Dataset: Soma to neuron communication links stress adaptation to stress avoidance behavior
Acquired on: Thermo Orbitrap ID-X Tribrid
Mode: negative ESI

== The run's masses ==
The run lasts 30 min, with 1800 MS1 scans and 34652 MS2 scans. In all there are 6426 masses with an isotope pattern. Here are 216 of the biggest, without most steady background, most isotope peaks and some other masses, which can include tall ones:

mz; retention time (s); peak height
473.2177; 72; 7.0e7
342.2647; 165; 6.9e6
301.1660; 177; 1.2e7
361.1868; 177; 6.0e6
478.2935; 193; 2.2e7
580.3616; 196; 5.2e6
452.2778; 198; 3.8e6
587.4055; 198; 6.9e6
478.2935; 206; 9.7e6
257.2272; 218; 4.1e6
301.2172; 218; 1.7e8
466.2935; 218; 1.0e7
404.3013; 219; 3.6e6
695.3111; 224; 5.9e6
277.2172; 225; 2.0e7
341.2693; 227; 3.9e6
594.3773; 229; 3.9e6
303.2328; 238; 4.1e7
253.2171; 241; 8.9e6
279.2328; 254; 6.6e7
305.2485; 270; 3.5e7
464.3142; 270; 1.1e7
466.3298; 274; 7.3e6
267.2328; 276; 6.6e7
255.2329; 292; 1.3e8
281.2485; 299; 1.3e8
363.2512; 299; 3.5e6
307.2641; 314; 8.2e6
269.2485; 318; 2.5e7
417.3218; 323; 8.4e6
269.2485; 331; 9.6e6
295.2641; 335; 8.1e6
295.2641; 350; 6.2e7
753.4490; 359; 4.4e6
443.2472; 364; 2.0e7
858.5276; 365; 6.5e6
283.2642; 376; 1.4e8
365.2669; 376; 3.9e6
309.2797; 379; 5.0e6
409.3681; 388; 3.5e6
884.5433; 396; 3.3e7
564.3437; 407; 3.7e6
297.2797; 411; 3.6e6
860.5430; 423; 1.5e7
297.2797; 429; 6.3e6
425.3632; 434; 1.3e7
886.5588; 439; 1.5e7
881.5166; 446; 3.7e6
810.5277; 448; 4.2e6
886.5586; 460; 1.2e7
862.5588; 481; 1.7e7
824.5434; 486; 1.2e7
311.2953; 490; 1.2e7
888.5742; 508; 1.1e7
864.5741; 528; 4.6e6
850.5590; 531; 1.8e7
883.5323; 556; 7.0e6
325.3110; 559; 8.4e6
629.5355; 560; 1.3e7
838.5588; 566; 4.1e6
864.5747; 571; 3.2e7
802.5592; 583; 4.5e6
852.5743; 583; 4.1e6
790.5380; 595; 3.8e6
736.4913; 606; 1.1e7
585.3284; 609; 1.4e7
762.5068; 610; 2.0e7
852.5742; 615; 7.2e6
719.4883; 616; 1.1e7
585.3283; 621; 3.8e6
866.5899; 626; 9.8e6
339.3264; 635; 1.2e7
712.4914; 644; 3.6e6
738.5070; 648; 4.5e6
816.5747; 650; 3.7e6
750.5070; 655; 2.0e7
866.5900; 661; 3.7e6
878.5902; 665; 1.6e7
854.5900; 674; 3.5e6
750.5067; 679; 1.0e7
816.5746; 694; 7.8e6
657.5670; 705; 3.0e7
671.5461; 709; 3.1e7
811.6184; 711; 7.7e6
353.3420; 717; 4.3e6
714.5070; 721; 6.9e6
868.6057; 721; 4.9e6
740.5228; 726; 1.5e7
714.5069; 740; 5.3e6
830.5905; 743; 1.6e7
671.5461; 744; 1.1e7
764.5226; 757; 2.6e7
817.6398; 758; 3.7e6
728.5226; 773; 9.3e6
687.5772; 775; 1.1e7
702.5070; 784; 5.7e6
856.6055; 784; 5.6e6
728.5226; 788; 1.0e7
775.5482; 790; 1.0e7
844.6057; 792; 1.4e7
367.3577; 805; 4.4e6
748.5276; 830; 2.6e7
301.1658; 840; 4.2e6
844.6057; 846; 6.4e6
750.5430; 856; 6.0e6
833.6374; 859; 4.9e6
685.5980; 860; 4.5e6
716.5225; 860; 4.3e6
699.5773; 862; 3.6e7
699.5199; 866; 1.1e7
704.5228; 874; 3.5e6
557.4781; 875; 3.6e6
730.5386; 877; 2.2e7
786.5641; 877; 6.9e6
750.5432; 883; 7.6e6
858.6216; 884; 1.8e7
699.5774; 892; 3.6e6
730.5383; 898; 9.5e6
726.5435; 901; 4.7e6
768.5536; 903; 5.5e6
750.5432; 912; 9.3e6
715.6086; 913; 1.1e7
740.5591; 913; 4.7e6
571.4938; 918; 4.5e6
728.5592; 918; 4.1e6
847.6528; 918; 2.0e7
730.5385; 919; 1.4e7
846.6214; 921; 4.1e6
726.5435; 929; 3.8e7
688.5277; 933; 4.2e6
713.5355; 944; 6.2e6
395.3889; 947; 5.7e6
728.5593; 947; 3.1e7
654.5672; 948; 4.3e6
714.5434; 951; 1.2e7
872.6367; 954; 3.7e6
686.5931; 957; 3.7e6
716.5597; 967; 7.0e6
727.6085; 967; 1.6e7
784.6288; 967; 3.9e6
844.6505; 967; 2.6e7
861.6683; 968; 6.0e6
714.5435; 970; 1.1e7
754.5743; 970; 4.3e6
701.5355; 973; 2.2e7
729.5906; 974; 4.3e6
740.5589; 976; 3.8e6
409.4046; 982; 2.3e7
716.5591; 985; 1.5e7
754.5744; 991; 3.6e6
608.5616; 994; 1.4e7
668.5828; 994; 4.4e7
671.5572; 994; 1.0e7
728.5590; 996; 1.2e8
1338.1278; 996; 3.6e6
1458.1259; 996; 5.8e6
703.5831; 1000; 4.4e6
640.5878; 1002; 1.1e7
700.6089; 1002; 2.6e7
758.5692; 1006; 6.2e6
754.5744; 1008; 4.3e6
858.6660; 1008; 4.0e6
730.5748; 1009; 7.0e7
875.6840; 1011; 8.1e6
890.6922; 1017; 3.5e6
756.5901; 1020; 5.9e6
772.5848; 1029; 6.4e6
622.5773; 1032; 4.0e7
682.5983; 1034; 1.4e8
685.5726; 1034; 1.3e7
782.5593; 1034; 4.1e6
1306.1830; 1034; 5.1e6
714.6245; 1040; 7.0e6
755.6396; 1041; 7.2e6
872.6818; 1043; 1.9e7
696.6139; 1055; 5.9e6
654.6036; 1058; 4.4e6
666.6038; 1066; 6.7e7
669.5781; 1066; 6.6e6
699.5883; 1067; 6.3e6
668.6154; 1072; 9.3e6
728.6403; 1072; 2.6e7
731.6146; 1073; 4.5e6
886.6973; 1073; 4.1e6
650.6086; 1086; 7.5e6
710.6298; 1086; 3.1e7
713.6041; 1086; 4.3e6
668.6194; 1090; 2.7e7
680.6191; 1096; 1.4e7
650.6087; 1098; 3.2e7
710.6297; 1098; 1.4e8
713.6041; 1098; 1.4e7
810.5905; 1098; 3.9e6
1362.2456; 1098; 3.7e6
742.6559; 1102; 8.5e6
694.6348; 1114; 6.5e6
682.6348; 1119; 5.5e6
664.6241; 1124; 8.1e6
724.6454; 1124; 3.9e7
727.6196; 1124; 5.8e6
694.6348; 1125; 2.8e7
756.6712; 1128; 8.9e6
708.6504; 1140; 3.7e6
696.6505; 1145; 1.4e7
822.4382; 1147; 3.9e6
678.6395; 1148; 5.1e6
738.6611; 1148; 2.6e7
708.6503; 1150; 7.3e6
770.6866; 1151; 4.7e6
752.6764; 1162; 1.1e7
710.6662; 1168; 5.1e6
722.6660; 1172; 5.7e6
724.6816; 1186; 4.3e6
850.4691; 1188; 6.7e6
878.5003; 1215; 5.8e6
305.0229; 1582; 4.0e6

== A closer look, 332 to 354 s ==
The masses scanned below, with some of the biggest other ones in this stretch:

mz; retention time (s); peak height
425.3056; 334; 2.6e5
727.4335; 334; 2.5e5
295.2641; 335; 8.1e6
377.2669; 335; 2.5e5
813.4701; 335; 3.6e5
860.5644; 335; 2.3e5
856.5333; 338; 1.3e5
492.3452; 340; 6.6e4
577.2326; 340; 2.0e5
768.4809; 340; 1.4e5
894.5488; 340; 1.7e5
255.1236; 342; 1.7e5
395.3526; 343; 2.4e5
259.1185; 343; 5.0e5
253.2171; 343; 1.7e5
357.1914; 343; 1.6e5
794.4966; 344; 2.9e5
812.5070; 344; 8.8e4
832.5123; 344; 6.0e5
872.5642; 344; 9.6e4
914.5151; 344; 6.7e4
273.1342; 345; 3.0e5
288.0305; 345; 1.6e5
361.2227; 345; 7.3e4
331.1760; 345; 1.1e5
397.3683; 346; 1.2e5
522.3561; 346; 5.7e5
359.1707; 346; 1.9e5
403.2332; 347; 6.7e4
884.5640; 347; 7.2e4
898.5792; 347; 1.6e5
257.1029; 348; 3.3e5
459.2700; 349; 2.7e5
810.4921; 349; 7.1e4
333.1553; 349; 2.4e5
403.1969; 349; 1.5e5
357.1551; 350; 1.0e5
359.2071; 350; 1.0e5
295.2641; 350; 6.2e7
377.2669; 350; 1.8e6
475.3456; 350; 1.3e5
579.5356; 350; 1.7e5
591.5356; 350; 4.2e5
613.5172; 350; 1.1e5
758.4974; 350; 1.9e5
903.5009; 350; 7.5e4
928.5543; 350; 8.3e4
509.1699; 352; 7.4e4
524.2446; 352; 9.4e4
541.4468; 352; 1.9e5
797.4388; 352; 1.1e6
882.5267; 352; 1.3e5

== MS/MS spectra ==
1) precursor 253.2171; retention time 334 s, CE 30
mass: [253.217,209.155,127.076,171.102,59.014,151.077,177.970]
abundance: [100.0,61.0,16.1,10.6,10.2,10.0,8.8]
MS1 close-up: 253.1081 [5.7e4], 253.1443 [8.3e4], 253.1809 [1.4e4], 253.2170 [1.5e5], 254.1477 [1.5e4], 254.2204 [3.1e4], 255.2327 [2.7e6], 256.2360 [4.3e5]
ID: Ion C16H29O2-, likely [M-H]- of C16H30O2; structure open. Likely class: Fatty Acyls.
Peak formulas, by exact mass: 253.217 = C16H29O2- precursor; 209.155 = C13H21O2- (C3H8 lost); 127.076 = C7H11O2-; 59.014 = C2H3O2-

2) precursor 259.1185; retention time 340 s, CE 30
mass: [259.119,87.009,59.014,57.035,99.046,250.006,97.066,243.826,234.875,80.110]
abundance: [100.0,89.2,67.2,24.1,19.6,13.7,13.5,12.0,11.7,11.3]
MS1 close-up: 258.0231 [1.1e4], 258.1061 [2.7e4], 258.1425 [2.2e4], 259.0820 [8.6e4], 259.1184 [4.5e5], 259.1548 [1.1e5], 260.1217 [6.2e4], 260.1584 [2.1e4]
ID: Ion formula C12H19O6-; adduct and structure open.
Peak formulas, by exact mass: 259.119 = C12H19O6- precursor; 99.046 = C5H7O2-; 97.066 = C6H9O-; 87.009 = C3H3O3-; 59.014 = C2H3O2-; 57.035 = C3H5O-

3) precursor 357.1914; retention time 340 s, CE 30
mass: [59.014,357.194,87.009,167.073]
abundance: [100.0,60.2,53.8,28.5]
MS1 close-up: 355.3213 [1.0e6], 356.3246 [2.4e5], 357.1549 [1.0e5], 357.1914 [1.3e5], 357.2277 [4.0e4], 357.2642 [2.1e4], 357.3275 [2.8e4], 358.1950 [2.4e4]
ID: Ion formula C18H29O7-; adduct and structure open.
Peak formulas, by exact mass: 357.194 = C18H29O7- precursor; 87.009 = C3H3O3-; 59.014 = C2H3O2-

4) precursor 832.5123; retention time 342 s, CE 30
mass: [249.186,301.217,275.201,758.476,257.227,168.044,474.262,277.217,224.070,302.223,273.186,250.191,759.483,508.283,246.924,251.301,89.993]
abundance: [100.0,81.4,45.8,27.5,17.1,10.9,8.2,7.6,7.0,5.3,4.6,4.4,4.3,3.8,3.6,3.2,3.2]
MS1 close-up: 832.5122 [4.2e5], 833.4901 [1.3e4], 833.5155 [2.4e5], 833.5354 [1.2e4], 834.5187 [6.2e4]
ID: PC 36:8, C44H72NO8P, [M+CH3COO]-; phosphatidylcholine by its class-specific fragments.
Peak formulas, by exact mass: 758.476 = C43H69NO8P- (C3H6O2 lost); 474.262 = C23H41NO7P-; 301.217 = C20H29O2-; 277.217 = C18H29O2-; 275.201 = C18H27O2-; 273.186 = C18H25O2-; 257.227 = C19H29-; 249.186 = C16H25O2-; 224.070 = C7H15NO5P-; 168.044 = C4H11NO4P-

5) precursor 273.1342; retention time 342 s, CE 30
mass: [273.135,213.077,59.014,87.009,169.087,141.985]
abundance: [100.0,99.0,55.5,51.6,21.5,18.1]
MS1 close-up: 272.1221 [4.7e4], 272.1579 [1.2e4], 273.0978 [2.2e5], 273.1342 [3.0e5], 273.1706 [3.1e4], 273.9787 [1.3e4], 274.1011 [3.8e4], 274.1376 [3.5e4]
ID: Ion formula C13H21O6-; adduct and structure open.
Peak formulas, by exact mass: 273.135 = C13H21O6- precursor; 213.077 = C10H13O5- (C3H8O lost); 169.087 = C9H13O3-; 87.009 = C3H3O3-; 59.014 = C2H3O2-

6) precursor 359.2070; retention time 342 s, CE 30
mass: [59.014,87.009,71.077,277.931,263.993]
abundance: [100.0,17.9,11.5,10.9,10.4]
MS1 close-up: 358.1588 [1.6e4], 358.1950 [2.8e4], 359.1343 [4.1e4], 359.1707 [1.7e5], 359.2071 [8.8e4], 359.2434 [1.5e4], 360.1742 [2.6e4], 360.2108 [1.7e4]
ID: Ion formula C18H31O7-; adduct and structure open.
Peak formulas, by exact mass: 87.009 = C3H3O3-; 59.014 = C2H3O2-

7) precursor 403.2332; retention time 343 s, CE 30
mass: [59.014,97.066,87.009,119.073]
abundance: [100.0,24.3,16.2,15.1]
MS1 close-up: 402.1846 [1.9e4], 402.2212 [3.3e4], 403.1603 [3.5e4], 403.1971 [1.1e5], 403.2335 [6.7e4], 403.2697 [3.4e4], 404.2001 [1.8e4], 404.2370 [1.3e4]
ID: Ion formula C20H35O8-; adduct and structure open.
Peak formulas, by exact mass: 97.066 = C6H9O-; 87.009 = C3H3O3-; 59.014 = C2H3O2-

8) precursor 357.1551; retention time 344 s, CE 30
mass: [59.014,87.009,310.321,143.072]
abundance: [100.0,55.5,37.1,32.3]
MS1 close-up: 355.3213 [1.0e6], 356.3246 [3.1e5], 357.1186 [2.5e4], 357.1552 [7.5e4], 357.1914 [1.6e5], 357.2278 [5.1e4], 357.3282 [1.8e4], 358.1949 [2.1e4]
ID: Ion formula C17H25O8-; adduct and structure open.
Peak formulas, by exact mass: 143.072 = C7H11O3-; 87.009 = C3H3O3-; 59.014 = C2H3O2-

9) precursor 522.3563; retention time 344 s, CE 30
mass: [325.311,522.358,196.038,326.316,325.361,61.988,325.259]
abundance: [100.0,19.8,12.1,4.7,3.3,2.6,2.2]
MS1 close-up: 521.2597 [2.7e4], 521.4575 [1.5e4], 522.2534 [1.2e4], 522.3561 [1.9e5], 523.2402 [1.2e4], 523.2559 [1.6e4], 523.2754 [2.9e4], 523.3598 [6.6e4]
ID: Fragments are those of a lysophosphatidylethanolamine. Mass fits LPE 21:0, C26H54NO7P, as [M-H]-.
Peak formulas, by exact mass: 522.358 = C26H53NO7P- precursor; 325.311 = C21H41O2-; 196.038 = C5H11NO5P-

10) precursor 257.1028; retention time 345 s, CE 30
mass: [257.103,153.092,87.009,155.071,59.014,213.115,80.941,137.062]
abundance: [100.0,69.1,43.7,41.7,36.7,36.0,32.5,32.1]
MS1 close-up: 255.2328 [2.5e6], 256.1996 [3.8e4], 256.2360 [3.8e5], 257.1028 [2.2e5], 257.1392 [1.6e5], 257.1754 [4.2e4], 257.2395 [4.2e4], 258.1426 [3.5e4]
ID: Ion formula C12H17O6-; adduct and structure open.
Peak formulas, by exact mass: 257.103 = C12H17O6- precursor; 155.071 = C8H11O3-; 153.092 = C9H13O2-; 87.009 = C3H3O3-; 59.014 = C2H3O2-

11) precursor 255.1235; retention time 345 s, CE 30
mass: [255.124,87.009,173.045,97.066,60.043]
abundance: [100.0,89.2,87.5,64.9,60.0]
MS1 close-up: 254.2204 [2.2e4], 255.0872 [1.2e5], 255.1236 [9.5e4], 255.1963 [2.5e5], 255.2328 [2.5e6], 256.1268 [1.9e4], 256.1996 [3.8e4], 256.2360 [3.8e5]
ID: Ion formula C13H19O5-; adduct and structure open.
Peak formulas, by exact mass: 255.124 = C13H19O5- precursor; 173.045 = C7H9O5- (C6H10 lost); 97.066 = C6H9O-; 87.009 = C3H3O3-

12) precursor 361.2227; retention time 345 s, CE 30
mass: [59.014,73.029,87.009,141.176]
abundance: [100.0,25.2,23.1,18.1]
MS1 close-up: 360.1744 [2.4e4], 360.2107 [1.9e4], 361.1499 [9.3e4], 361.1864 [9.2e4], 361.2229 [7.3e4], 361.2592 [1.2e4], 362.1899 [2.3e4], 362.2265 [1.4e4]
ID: Ion formula C18H33O7-; adduct and structure open.
Peak formulas, by exact mass: 87.009 = C3H3O3-; 73.029 = C3H5O2-; 59.014 = C2H3O2-

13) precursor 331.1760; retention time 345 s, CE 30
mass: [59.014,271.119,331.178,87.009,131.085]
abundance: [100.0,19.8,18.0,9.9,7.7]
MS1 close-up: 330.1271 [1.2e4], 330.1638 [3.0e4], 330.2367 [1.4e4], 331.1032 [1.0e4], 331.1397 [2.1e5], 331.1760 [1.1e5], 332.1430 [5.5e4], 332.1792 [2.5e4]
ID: Ion formula C16H27O7-; adduct and structure open.
Peak formulas, by exact mass: 331.178 = C16H27O7- precursor; 271.119 = C13H19O6- (C3H8O lost); 87.009 = C3H3O3-; 59.014 = C2H3O2-

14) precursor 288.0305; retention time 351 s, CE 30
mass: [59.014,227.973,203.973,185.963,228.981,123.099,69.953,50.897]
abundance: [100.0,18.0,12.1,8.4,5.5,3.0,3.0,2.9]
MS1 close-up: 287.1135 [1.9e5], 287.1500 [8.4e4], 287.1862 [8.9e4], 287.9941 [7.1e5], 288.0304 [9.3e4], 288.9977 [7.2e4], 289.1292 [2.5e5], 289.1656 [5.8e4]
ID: Tentative formulas, best first: C11H12Cl2N3O2-, score 0.82. If right, neutral C11H13Cl2N3O2, [M-H]-. Under C11H12Cl2N3O2-: fragment formulas: 227.973 C8H4Cl2N3O-, 203.973 C6H4Cl2N3O-, 185.963 C6H2Cl2N3-, 59.014 C2H3O2-. The spectrum may be mixed.

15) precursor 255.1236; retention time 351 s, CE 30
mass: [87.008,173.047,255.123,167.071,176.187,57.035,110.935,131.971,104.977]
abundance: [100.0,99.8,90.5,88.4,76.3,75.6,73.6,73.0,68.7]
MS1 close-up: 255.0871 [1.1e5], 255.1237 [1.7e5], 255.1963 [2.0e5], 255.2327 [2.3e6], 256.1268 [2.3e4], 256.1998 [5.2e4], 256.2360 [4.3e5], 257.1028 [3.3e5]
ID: Best ion formula, uncertain: C13H19O5-. A better scan would help confirm this. The spectrum may be mixed.

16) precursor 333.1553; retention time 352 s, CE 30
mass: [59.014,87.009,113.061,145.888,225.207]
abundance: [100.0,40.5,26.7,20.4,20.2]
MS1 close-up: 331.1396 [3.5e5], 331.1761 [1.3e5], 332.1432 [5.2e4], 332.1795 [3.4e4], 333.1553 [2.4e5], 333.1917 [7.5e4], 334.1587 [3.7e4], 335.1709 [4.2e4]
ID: Best ion formula, uncertain: C15H25O8-.
Peak formulas, by exact mass: 113.061 = C6H9O2-; 87.009 = C3H3O3-; 59.014 = C2H3O2-

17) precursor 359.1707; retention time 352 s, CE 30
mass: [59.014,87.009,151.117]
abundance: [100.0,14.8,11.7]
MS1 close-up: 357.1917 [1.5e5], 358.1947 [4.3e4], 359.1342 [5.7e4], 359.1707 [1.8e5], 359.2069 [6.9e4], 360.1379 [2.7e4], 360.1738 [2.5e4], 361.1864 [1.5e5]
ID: Best ion formula, uncertain: C17H27O8-.
Peak formulas, by exact mass: 87.009 = C3H3O3-; 59.014 = C2H3O2-

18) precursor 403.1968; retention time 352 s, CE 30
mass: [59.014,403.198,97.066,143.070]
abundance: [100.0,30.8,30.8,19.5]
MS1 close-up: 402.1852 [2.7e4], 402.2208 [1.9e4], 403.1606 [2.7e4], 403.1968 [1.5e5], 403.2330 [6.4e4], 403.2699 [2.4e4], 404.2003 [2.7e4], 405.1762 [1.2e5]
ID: Best ion formula, uncertain: C19H31O9-.
Peak formulas, by exact mass: 403.198 = C19H31O9- precursor; 97.066 = C6H9O-; 59.014 = C2H3O2-

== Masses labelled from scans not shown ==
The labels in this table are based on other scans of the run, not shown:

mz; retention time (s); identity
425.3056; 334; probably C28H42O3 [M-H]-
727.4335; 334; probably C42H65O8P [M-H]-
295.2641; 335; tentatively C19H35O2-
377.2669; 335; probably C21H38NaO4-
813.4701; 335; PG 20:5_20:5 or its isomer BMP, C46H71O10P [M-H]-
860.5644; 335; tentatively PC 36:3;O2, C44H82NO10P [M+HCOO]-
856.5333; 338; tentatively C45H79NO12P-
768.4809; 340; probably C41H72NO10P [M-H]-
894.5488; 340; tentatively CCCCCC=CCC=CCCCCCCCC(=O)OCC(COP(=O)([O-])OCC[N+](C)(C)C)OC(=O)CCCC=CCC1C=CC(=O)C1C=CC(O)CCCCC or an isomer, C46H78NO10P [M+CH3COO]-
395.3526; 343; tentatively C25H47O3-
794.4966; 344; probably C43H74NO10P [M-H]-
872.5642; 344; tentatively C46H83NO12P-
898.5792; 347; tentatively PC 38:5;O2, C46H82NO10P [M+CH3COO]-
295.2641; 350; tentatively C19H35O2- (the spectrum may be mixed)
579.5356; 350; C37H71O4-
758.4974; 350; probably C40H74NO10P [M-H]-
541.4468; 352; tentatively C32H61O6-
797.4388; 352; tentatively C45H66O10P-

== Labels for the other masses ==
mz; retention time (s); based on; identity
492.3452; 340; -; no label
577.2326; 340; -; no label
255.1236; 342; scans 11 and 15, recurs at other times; C13H19O5- (perhaps background, or a peak's tail)
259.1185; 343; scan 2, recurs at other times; C12H19O6- (perhaps background, or a peak's tail)
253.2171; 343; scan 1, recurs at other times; probably C16H30O2 [M-H]- (perhaps background, or a peak's tail)
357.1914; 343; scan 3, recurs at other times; C18H29O7- (perhaps background, or a peak's tail)
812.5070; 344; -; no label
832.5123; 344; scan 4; PC 36:8, C44H72NO8P [M+CH3COO]-
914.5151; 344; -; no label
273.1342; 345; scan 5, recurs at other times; C13H21O6- (perhaps background, or a peak's tail)
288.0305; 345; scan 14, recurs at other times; no label (perhaps background, or a peak's tail)
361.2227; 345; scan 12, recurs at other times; C18H33O7- (perhaps background, or a peak's tail)
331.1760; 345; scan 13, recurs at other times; C16H27O7- (perhaps background, or a peak's tail)
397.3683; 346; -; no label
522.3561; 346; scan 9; LPE 21:0, C26H54NO7P [M-H]-
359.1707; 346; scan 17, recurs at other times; tentatively C17H27O8- (perhaps background, or a peak's tail)
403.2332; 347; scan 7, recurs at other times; C20H35O8- (perhaps background, or a peak's tail)
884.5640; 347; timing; probably [M+HCOO]- of the molecule that gives 898.5792 (tentatively PC 38:5;O2)
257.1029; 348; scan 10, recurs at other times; C12H17O6- (perhaps background, or a peak's tail)
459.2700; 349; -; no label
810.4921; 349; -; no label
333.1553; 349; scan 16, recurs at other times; tentatively C15H25O8- (perhaps background, or a peak's tail)
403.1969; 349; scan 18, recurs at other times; tentatively C19H31O9- (perhaps background, or a peak's tail)
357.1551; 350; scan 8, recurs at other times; C17H25O8- (perhaps background, or a peak's tail)
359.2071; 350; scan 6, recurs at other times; C18H31O7- (perhaps background, or a peak's tail)
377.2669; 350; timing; probably [M-H+CH3COONa]- of the molecule that gives 295.2641 (tentatively C19H36O2)
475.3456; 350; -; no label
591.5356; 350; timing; probably [2M-H]- of the molecule that gives 295.2641 (tentatively C19H36O2)
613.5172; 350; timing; probably [2M+Na-2H]- of the molecule that gives 295.2641 (tentatively C19H36O2)
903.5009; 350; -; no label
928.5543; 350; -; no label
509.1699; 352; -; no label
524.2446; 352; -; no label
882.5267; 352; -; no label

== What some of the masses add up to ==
- At 347 s, 2 masses probably come from one molecule, tentatively PC 38:5;O2 (C46H82NO10P): 898.5792 [M+CH3COO]- and 884.5640 [M+HCOO]-.
- At 350 s, 4 masses probably come from one molecule, C19H36O2: 295.2641 [M-H]-, 377.2669 [M-H+CH3COONa]-, 591.5356 [2M-H]- and 613.5172 [2M+Na-2H]-.